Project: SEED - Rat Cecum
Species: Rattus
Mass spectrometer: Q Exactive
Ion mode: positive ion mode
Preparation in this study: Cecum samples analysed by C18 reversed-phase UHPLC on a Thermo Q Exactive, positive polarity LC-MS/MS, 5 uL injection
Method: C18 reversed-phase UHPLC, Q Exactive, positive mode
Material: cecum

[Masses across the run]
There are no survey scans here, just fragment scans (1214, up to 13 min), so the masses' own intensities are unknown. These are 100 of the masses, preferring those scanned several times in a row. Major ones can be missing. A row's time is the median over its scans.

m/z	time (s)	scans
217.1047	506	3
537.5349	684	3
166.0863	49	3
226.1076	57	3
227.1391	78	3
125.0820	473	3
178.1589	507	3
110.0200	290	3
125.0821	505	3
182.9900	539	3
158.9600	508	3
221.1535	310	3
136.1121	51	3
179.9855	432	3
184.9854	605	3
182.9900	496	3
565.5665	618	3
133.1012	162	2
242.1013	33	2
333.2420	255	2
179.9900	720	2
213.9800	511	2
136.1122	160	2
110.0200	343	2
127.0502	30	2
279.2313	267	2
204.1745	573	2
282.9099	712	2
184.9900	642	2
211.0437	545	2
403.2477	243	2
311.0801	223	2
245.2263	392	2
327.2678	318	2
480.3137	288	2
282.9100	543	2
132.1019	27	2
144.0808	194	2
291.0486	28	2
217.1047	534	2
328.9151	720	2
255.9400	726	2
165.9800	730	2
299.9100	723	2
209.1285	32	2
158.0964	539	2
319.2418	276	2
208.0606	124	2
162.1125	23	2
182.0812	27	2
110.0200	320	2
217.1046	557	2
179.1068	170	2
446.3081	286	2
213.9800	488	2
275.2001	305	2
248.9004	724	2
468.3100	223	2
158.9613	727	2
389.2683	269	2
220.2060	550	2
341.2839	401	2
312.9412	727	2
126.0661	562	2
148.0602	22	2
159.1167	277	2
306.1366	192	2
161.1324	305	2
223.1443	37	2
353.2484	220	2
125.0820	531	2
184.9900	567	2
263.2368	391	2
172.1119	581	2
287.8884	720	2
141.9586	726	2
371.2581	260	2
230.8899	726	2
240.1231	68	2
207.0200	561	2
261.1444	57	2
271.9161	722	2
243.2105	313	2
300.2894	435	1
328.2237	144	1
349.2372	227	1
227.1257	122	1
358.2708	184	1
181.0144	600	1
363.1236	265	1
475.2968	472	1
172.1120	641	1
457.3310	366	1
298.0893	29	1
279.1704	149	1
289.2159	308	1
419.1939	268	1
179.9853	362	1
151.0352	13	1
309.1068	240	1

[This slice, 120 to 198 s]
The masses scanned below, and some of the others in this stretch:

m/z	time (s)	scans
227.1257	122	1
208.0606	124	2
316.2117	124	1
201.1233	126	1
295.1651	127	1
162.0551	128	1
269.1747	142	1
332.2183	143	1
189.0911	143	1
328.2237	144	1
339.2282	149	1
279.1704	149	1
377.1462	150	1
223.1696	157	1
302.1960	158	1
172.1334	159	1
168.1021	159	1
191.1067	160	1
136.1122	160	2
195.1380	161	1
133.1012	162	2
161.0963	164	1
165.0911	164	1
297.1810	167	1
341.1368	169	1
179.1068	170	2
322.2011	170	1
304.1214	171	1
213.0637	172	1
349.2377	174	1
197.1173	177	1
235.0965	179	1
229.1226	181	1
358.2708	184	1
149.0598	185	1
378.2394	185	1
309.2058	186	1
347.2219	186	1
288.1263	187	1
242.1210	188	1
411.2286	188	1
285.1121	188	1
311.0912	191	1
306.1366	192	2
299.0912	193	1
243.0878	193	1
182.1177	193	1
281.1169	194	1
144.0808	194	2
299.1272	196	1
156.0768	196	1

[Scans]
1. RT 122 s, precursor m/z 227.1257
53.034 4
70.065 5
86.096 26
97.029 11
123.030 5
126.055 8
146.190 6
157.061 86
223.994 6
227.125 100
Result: Fragments with one fitting formula: 157.061 C6H9N2O3+, 86.096 C5H12N+, 70.065 C4H8N+. Often a marker: 86.096 (leucine or isoleucine immonium); isomers are possible. No confident formula. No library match.

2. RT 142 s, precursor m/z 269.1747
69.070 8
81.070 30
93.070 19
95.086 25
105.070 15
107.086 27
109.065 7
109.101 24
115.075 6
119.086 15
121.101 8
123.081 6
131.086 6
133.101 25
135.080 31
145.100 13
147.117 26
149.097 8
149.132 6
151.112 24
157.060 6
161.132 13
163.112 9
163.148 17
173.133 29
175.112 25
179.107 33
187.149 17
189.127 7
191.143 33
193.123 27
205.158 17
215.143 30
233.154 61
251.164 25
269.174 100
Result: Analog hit: Dihydroartemisinin | CC1CCC2C(C)C(O)OC3OC4(C)CCC1C32OO4 | [M+H-H2O]+ | delta +2.0157 | +H2. That gives C15H25O4+. The scaffold is a hypothesis.
Peak assignments:
  m/z 269.174 C15H25O4+ (precursor)
  m/z 251.164 C15H23O3+ (loss of H2O)
  m/z 233.154 C15H21O2+ (loss of 2 H2O)
  m/z 215.143 C15H19O+ (loss of 3 H2O)
  m/z 205.158 C14H21O+ (loss of CH2O2 + H2O)
  m/z 193.123 C12H17O2+ (loss of C3H8O2)
  m/z 191.143 C13H19O+ (loss of C2H6O3)
  m/z 189.127 C13H17O+
  m/z 187.149 C14H19+
  m/z 175.112 C12H15O+
  m/z 173.133 C13H17+
  m/z 163.148 C12H19+ (loss of C3H6O4)
  m/z 163.112 C11H15O+ (loss of C4H10O3)
  m/z 161.132 C12H17+ (loss of C3H8O4)
  m/z 151.112 C10H15O+ (loss of C5H10O3)
  m/z 149.132 C11H17+ (loss of C4H8O4)
  m/z 149.097 C10H13O+ (loss of C5H12O3)
  m/z 147.117 C11H15+ (loss of C4H10O4)
  m/z 145.100 C11H13+
  m/z 135.080 C9H11O+ (loss of C6H14O3)
  m/z 133.101 C10H13+ (loss of C5H12O4)
  m/z 131.086 C10H11+
  m/z 123.081 C8H11O+ (loss of C7H14O3)
  m/z 121.101 C9H13+ (loss of C6H12O4)
  m/z 119.086 C9H11+ (loss of C6H14O4)
  m/z 109.101 C8H13+ (loss of C7H12O4)
  m/z 109.065 C7H9O+ (loss of C8H16O3)
  m/z 107.086 C8H11+ (loss of C7H14O4)
  m/z 105.070 C8H9+ (loss of C7H16O4)
  m/z 95.086 C7H11+ (loss of C8H14O4)
  m/z 93.070 C7H9+ (loss of C8H16O4)
  m/z 81.070 C6H9+ (loss of C9H16O4)
  m/z 69.070 C5H9+

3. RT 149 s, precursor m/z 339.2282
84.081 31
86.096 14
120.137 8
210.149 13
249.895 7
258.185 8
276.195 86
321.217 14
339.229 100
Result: Tentative composition C18H31N2O4+. Estimated probability 0.64.
Candidates for C18H30N2O4 [M+H]+, with the chance of each:
  NC(CCCCn1cccc1CCCCCCCC(=O)O)C(=O)O (in silico): 16%
  something else: 84%
Peak assignments:
  m/z 339.229 C18H31N2O4+ (precursor)
  m/z 321.217 C18H29N2O3+ (loss of H2O)
  m/z 276.195 C17H26NO2+ (loss of CH5NO2)
  m/z 258.185 C17H24NO+
  m/z 210.149 C12H20NO2+ (loss of C6H11NO2)
  m/z 86.096 C5H12N+
  m/z 84.081 C5H10N+

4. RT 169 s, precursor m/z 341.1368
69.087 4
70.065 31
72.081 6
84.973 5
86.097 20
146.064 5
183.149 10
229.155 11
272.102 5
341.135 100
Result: Fragments with one fitting formula: 86.097 C5H12N+, 72.081 C4H10N+, 70.065 C4H8N+. Often a marker: 86.097 (leucine or isoleucine immonium), 70.065 (proline immonium); isomers are possible. Formula candidates: C12H25N2O7S+, score 0.26. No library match.

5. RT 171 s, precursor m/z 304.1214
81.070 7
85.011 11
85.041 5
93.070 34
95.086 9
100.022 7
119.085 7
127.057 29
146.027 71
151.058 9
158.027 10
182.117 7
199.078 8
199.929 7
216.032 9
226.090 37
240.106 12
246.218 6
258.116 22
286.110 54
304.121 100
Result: Ion C13H22NO5S+, likely [M+H]+ of C13H21NO5S; structure open. Estimated probability 0.78. Likely class: Carboxylic acids and derivatives.
Peak assignments:
  m/z 304.121 C13H22NO5S+ (precursor)
  m/z 286.110 C13H20NO4S+ (loss of H2O)
  m/z 258.116 C12H20NO3S+ (loss of CH2O2)
  m/z 240.106 C12H18NO2S+ (loss of CH2O2 + H2O)
  m/z 226.090 C11H16NO2S+ (loss of C2H6O3)
  m/z 216.032 C8H10NO4S+ (loss of C5H12O)
  m/z 182.117 C10H16NO2+ (loss of C3H6O3S)
  m/z 158.027 C6H8NO2S+ (loss of C7H14O3)
  m/z 151.058 C9H11S+ (loss of C4H11NO5)
  m/z 146.027 C5H8NO2S+ (loss of C8H14O3)
  m/z 127.057 C7H11S+ (loss of C6H11NO5)
  m/z 119.085 C9H11+ (loss of C4H11NO5S)
  m/z 100.022 C4H6NS+
  m/z 95.086 C7H11+
  m/z 93.070 C7H9+
  m/z 85.011 C4H5S+
  m/z 81.070 C6H9+

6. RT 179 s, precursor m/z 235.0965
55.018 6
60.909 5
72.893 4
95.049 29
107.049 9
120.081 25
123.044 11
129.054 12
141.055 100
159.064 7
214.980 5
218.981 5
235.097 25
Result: Formula candidates: C13H15O4+, score 0.89. Top candidate: [M+H]+ of C13H14O4. Assuming C13H15O4+: fragment formulas: 159.064 C7H11O4+, 141.055 C7H9O3+, 129.054 C6H9O3+, 123.044 C7H7O2+, 107.049 C7H7O+, 95.049 C6H7O+, 55.018 C3H3O+. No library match.

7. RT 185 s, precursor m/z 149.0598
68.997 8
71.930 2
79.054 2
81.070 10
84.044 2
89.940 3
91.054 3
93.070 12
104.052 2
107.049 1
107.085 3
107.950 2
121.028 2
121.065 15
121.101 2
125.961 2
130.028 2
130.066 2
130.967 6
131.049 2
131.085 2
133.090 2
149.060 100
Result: The ion is C9H9O2+. Estimated probability 1.00.
Peak assignments:
  m/z 149.060 C9H9O2+ (precursor)
  m/z 131.049 C9H7O+ (loss of H2O)
  m/z 121.065 C8H9O+ (loss of CO)
  m/z 121.028 C7H5O2+ (loss of C2H4)
  m/z 107.049 C7H7O+ (loss of C2H2O)
  m/z 93.070 C7H9+ (loss of C2O2)
  m/z 91.054 C7H7+ (loss of C2H2O2)
  m/z 79.054 C6H7+ (loss of C3H2O2)
  m/z 68.997 C3HO2+ (loss of C6H8)

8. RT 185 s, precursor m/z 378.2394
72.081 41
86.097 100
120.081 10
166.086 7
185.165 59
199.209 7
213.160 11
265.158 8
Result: Ion C20H32N3O4+, likely [M+H]+ of C20H31N3O4; structure open. Estimated probability 1.00. Likely class: Polypeptides.
Candidates for C20H31N3O4 [M+H]+, with the chance of each:
  Ile-Val-Phe, CCC(C)C(N)C(=O)NC(C(=O)NC(Cc1ccccc1)C(=O)O)C(C)C: 44%
  Leu-Val-Phe, CC(C)CC(N)C(=O)NC(C(=O)NC(Cc1ccccc1)C(=O)O)C(C)C: 4%
  Val-Ile-Phe, CCC(C)C(NC(=O)C(N)C(C)C)C(=O)NC(Cc1ccccc1)C(=O)O: 3%
  something else: 49%
Peak assignments:
  m/z 265.158 C19H21O+
  m/z 213.160 C11H21N2O2+ (loss of C9H11NO2)
  m/z 185.165 C10H21N2O+ (loss of C10H11NO3)
  m/z 166.086 C9H12NO2+
  m/z 120.081 C8H10N+
  m/z 86.097 C5H12N+
  m/z 72.081 C4H10N+

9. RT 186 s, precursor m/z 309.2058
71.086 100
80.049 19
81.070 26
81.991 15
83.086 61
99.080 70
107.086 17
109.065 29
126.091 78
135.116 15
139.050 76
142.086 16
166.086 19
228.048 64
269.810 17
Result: Tentative composition C18H29O4+. This ion alone may not settle the call. Estimated probability 0.63.
Peak assignments:
  m/z 135.116 C10H15+ (loss of C8H14O4)
  m/z 109.065 C7H9O+
  m/z 107.086 C8H11+
  m/z 99.080 C6H11O+
  m/z 83.086 C6H11+
  m/z 81.070 C6H9+
  m/z 71.086 C5H11+

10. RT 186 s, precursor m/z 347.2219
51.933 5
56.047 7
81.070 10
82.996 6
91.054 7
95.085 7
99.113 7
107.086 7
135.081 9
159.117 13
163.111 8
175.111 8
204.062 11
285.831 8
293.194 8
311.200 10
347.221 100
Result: The ion is C21H31O4+. Estimated probability 0.97.
Peak assignments:
  m/z 347.221 C21H31O4+ (precursor)
  m/z 311.200 C21H27O2+ (loss of 2 H2O)
  m/z 175.111 C12H15O+ (loss of C9H16O3)
  m/z 163.111 C11H15O+ (loss of C10H16O3)
  m/z 159.117 C12H15+ (loss of C9H16O4)
  m/z 135.081 C9H11O+
  m/z 107.086 C8H11+
  m/z 95.085 C7H11+
  m/z 91.054 C7H7+
  m/z 81.070 C6H9+

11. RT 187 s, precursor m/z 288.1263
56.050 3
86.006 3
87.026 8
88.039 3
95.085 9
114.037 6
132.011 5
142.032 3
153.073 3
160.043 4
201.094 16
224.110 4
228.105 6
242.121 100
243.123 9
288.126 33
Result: The ion is C13H22NO4S+. Estimated probability 0.91. Likely class: Carboxylic acids and derivatives.
Peak assignments:
  m/z 288.126 C13H22NO4S+ (precursor)
  m/z 242.121 C12H20NO2S+ (loss of CH2O2)
  m/z 228.105 C11H18NO2S+ (loss of C2H4O2)
  m/z 201.094 C10H17O2S+ (loss of C3H5NO2)
  m/z 132.011 C4H6NO2S+ (loss of C9H16O2)
  m/z 114.037 C5H8NS+ (loss of C8H14O4)
  m/z 95.085 C7H11+ (loss of C6H11NO4S)
  m/z 87.026 C4H7S+

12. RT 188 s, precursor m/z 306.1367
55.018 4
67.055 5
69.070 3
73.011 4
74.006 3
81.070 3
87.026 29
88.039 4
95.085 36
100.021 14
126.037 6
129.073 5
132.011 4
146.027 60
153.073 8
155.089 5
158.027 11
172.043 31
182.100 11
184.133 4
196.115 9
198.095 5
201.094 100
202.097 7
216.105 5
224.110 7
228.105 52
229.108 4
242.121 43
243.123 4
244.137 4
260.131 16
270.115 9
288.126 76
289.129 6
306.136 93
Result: Ion C13H24NO5S+, likely [M+H]+ of C13H23NO5S; structure open. Estimated probability 0.97. Likely class: Carboxylic acids and derivatives.
Peak assignments:
  m/z 306.136 C13H24NO5S+ (precursor)
  m/z 288.126 C13H22NO4S+ (loss of H2O)
  m/z 270.115 C13H20NO3S+ (loss of 2 H2O)
  m/z 260.131 C12H22NO3S+ (loss of CH2O2)
  m/z 242.121 C12H20NO2S+ (loss of CH2O2 + H2O)
  m/z 228.105 C11H18NO2S+ (loss of C2H6O3)
  m/z 224.110 C12H18NOS+
  m/z 216.105 C10H18NO2S+ (loss of C3H6O3)
  m/z 201.094 C10H17O2S+ (loss of C3H7NO3)
  m/z 198.095 C10H16NOS+ (loss of C3H8O4)
  m/z 196.115 C11H18NS+ (loss of C2H6O5)
  m/z 182.100 C10H16NS+ (loss of C3H8O5)
  m/z 172.043 C7H10NO2S+ (loss of C6H14O3)
  m/z 158.027 C6H8NO2S+ (loss of C7H16O3)
  m/z 155.089 C9H15S+ (loss of C4H9NO5)
  m/z 153.073 C9H13S+ (loss of C4H11NO5)
  m/z 146.027 C5H8NO2S+ (loss of C8H16O3)
  m/z 132.011 C4H6NO2S+ (loss of C9H18O3)
  m/z 129.073 C7H13S+ (loss of C6H11NO5)
  m/z 126.037 C6H8NS+ (loss of C7H16O5)
  m/z 100.021 C4H6NS+
  m/z 95.085 C7H11+
  m/z 88.039 C3H6NO2+
  m/z 87.026 C4H7S+
  m/z 67.055 C5H7+
  m/z 55.018 C3H3O+

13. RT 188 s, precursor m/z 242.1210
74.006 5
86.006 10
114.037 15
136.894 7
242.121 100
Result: Tentative composition C12H20NO2S+. Estimated probability 0.55.
Peak assignments:
  m/z 242.121 C12H20NO2S+ (precursor)
  m/z 114.037 C5H8NS+ (loss of C7H12O2)
  m/z 86.006 C3H4NS+ (loss of C9H16O2)
  m/z 74.006 C2H4NS+ (loss of C10H16O2)

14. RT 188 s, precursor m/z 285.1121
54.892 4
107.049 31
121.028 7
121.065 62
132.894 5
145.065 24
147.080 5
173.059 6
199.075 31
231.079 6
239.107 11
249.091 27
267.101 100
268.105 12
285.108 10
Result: Ion C17H17O4+, likely [M+H]+ of C17H16O4; structure open. Estimated probability 0.96.
Peak assignments:
  m/z 267.101 C17H15O3+ (loss of H2O)
  m/z 249.091 C17H13O2+ (loss of 2 H2O)
  m/z 239.107 C16H15O2+ (loss of CH2O2)
  m/z 199.075 C13H11O2+ (loss of C4H6O2)
  m/z 173.059 C11H9O2+ (loss of C6H8O2)
  m/z 147.080 C10H11O+ (loss of C7H6O3)
  m/z 145.065 C10H9O+ (loss of C7H8O3)
  m/z 121.065 C8H9O+ (loss of C9H8O3)
  m/z 121.028 C7H5O2+ (loss of C10H12O2)
  m/z 107.049 C7H7O+ (loss of C10H10O3)

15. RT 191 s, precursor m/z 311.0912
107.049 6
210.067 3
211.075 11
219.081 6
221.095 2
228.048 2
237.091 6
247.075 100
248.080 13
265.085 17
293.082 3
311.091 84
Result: Ion C18H15O5+, likely [M+H]+ of C18H14O5; structure open. Estimated probability 0.97.
Peak assignments:
  m/z 311.091 C18H15O5+ (precursor)
  m/z 265.085 C17H13O3+ (loss of CH2O2)
  m/z 247.075 C17H11O2+ (loss of CH2O2 + H2O)
  m/z 237.091 C16H13O2+ (loss of C2H2O3)
  m/z 219.081 C16H11O+ (loss of C2H4O4)
  m/z 211.075 C14H11O2+ (loss of C4H4O3)
  m/z 107.049 C7H7O+

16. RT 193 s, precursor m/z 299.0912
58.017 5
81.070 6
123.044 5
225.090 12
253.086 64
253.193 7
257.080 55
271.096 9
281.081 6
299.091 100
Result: The ion is C17H15O5+. Estimated probability 1.00.
Peak assignments:
  m/z 299.091 C17H15O5+ (precursor)
  m/z 281.081 C17H13O4+ (loss of H2O)
  m/z 271.096 C16H15O4+ (loss of CO)
  m/z 257.080 C15H13O4+ (loss of C2H2O)
  m/z 253.086 C16H13O3+ (loss of CH2O2)
  m/z 225.090 C15H13O2+ (loss of C2H2O3)
  m/z 123.044 C7H7O2+ (loss of C10H8O3)
  m/z 81.070 C6H9+

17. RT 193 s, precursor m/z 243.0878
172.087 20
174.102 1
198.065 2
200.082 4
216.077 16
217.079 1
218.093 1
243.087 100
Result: lumichrome, Cc1cc2nc3[nH]c(=O)[nH]c(=O)c3nc2cc1C; C12H10N4O2, [M+H]+. No standard was run. Estimated probability 0.95. Likely class: Pteridines and derivatives.
Candidates for C12H10N4O2 [M+H]+, with the chance of each:
  lumichrome, Cc1cc2nc3[nH]c(=O)[nH]c(=O)c3nc2cc1C: 95%
  something else: 5%
Peak assignments:
  m/z 243.087 C12H11N4O2+ (precursor)
  m/z 216.077 C11H10N3O2+ (loss of HCN)
  m/z 200.082 C11H10N3O+ (loss of HNCO)
  m/z 198.065 C11H8N3O+ (loss of CH3NO)
  m/z 172.087 C10H10N3+ (loss of C2HNO2)

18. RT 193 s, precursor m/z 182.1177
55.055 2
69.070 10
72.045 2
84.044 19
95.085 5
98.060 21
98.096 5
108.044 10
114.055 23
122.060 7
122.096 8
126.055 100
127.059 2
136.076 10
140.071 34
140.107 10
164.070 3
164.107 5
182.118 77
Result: The ion is C10H16NO2+. Estimated probability 1.00.
Peak assignments:
  m/z 182.118 C10H16NO2+ (precursor)
  m/z 164.107 C10H14NO+ (loss of H2O)
  m/z 140.107 C8H14NO+ (loss of C2H2O)
  m/z 140.071 C7H10NO2+ (loss of C3H6)
  m/z 136.076 C8H10NO+ (loss of C2H6O)
  m/z 126.055 C6H8NO2+ (loss of C4H8)
  m/z 122.096 C8H12N+ (loss of C2H4O2)
  m/z 122.060 C7H8NO+ (loss of C3H8O)
  m/z 114.055 C5H8NO2+ (loss of C5H8)
  m/z 108.044 C6H6NO+ (loss of C4H10O)
  m/z 98.096 C6H12N+ (loss of C4H4O2)
  m/z 98.060 C5H8NO+ (loss of C5H8O)
  m/z 95.085 C7H11+ (loss of C3H5NO2)
  m/z 84.044 C4H6NO+ (loss of C6H10O)
  m/z 69.070 C5H9+ (loss of C5H7NO2)

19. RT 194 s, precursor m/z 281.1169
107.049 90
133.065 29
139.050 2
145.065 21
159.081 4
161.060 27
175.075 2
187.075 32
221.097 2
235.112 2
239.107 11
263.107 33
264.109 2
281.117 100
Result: The ion is C18H17O3+. Estimated probability 1.00.
Peak assignments:
  m/z 281.117 C18H17O3+ (precursor)
  m/z 263.107 C18H15O2+ (loss of H2O)
  m/z 239.107 C16H15O2+ (loss of C2H2O)
  m/z 187.075 C12H11O2+ (loss of C6H6O)
  m/z 161.060 C10H9O2+ (loss of C8H8O)
  m/z 159.081 C11H11O+ (loss of C7H6O2)
  m/z 145.065 C10H9O+ (loss of C8H8O2)
  m/z 133.065 C9H9O+ (loss of C9H8O2)
  m/z 107.049 C7H7O+ (loss of C11H10O2)

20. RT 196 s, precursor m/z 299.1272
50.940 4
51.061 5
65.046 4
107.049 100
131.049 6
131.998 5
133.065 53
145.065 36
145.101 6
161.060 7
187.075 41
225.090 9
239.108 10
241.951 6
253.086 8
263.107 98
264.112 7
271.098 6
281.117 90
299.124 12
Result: C18H18O4, [M+H]+: Enterolactone or an isomer (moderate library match). C(c1cccc(O)c1)C1COC(=O)C1Cc1cccc(O)c1. Compound class: Lignans, neolignans and related compounds > Furanoid lignans.
Peak assignments:
  m/z 299.124 C18H19O4+ (precursor)
  m/z 281.117 C18H17O3+ (loss of H2O)
  m/z 263.107 C18H15O2+ (loss of 2 H2O)
  m/z 187.075 C12H11O2+ (loss of C6H8O2)
  m/z 161.060 C10H9O2+ (loss of C8H10O2)
  m/z 145.065 C10H9O+ (loss of C8H10O3)
  m/z 133.065 C9H9O+ (loss of C9H10O3)
  m/z 107.049 C7H7O+ (loss of C11H12O3)

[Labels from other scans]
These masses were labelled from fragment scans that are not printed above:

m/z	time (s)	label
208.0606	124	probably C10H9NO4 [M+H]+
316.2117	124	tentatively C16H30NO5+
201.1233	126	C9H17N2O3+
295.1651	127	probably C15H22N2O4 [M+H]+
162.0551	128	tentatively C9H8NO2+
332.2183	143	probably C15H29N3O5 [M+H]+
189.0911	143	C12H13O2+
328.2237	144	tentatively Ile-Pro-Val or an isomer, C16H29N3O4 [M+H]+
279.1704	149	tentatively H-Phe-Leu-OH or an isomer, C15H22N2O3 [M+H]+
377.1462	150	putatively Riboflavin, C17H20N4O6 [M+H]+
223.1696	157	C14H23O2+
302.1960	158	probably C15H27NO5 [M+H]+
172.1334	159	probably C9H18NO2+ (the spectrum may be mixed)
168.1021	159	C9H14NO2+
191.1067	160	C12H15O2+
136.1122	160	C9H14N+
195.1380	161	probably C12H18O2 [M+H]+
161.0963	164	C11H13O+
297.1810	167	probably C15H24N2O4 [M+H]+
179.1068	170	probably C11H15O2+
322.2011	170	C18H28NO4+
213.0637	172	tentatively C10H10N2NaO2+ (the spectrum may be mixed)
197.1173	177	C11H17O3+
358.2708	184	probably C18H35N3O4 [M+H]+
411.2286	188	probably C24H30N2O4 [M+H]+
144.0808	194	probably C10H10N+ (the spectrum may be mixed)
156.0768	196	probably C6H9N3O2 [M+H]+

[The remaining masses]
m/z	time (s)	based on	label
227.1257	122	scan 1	no label
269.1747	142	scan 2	C15H25O4+
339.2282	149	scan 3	tentatively C18H31N2O4+
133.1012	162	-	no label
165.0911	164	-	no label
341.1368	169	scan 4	no label
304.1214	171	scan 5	probably C13H21NO5S [M+H]+
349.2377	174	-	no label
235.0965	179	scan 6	no label
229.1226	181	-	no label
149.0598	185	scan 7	C9H9O2+
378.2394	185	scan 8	probably C20H31N3O4 [M+H]+
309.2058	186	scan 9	tentatively C18H29O4+
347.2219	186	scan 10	C21H31O4+
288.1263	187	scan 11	C13H22NO4S+
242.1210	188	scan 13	tentatively C12H20NO2S+
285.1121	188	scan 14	probably C17H16O4 [M+H]+
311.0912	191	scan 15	probably C18H14O5 [M+H]+
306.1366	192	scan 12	probably C13H23NO5S [M+H]+
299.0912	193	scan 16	C17H15O5+
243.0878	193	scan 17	lumichrome, C12H10N4O2 [M+H]+
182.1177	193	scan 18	C10H16NO2+
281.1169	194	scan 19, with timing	probably [M+H-H2O]+ of the molecule that gives 299.1272 (tentatively Enterolactone or an isomer)
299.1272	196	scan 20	tentatively Enterolactone or an isomer, C18H18O4 [M+H]+

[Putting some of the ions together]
- At 196 s, 2 masses probably come from one molecule, tentatively Enterolactone or an isomer (C18H18O4): 299.1272 [M+H]+ and 281.1169 [M+H-H2O]+.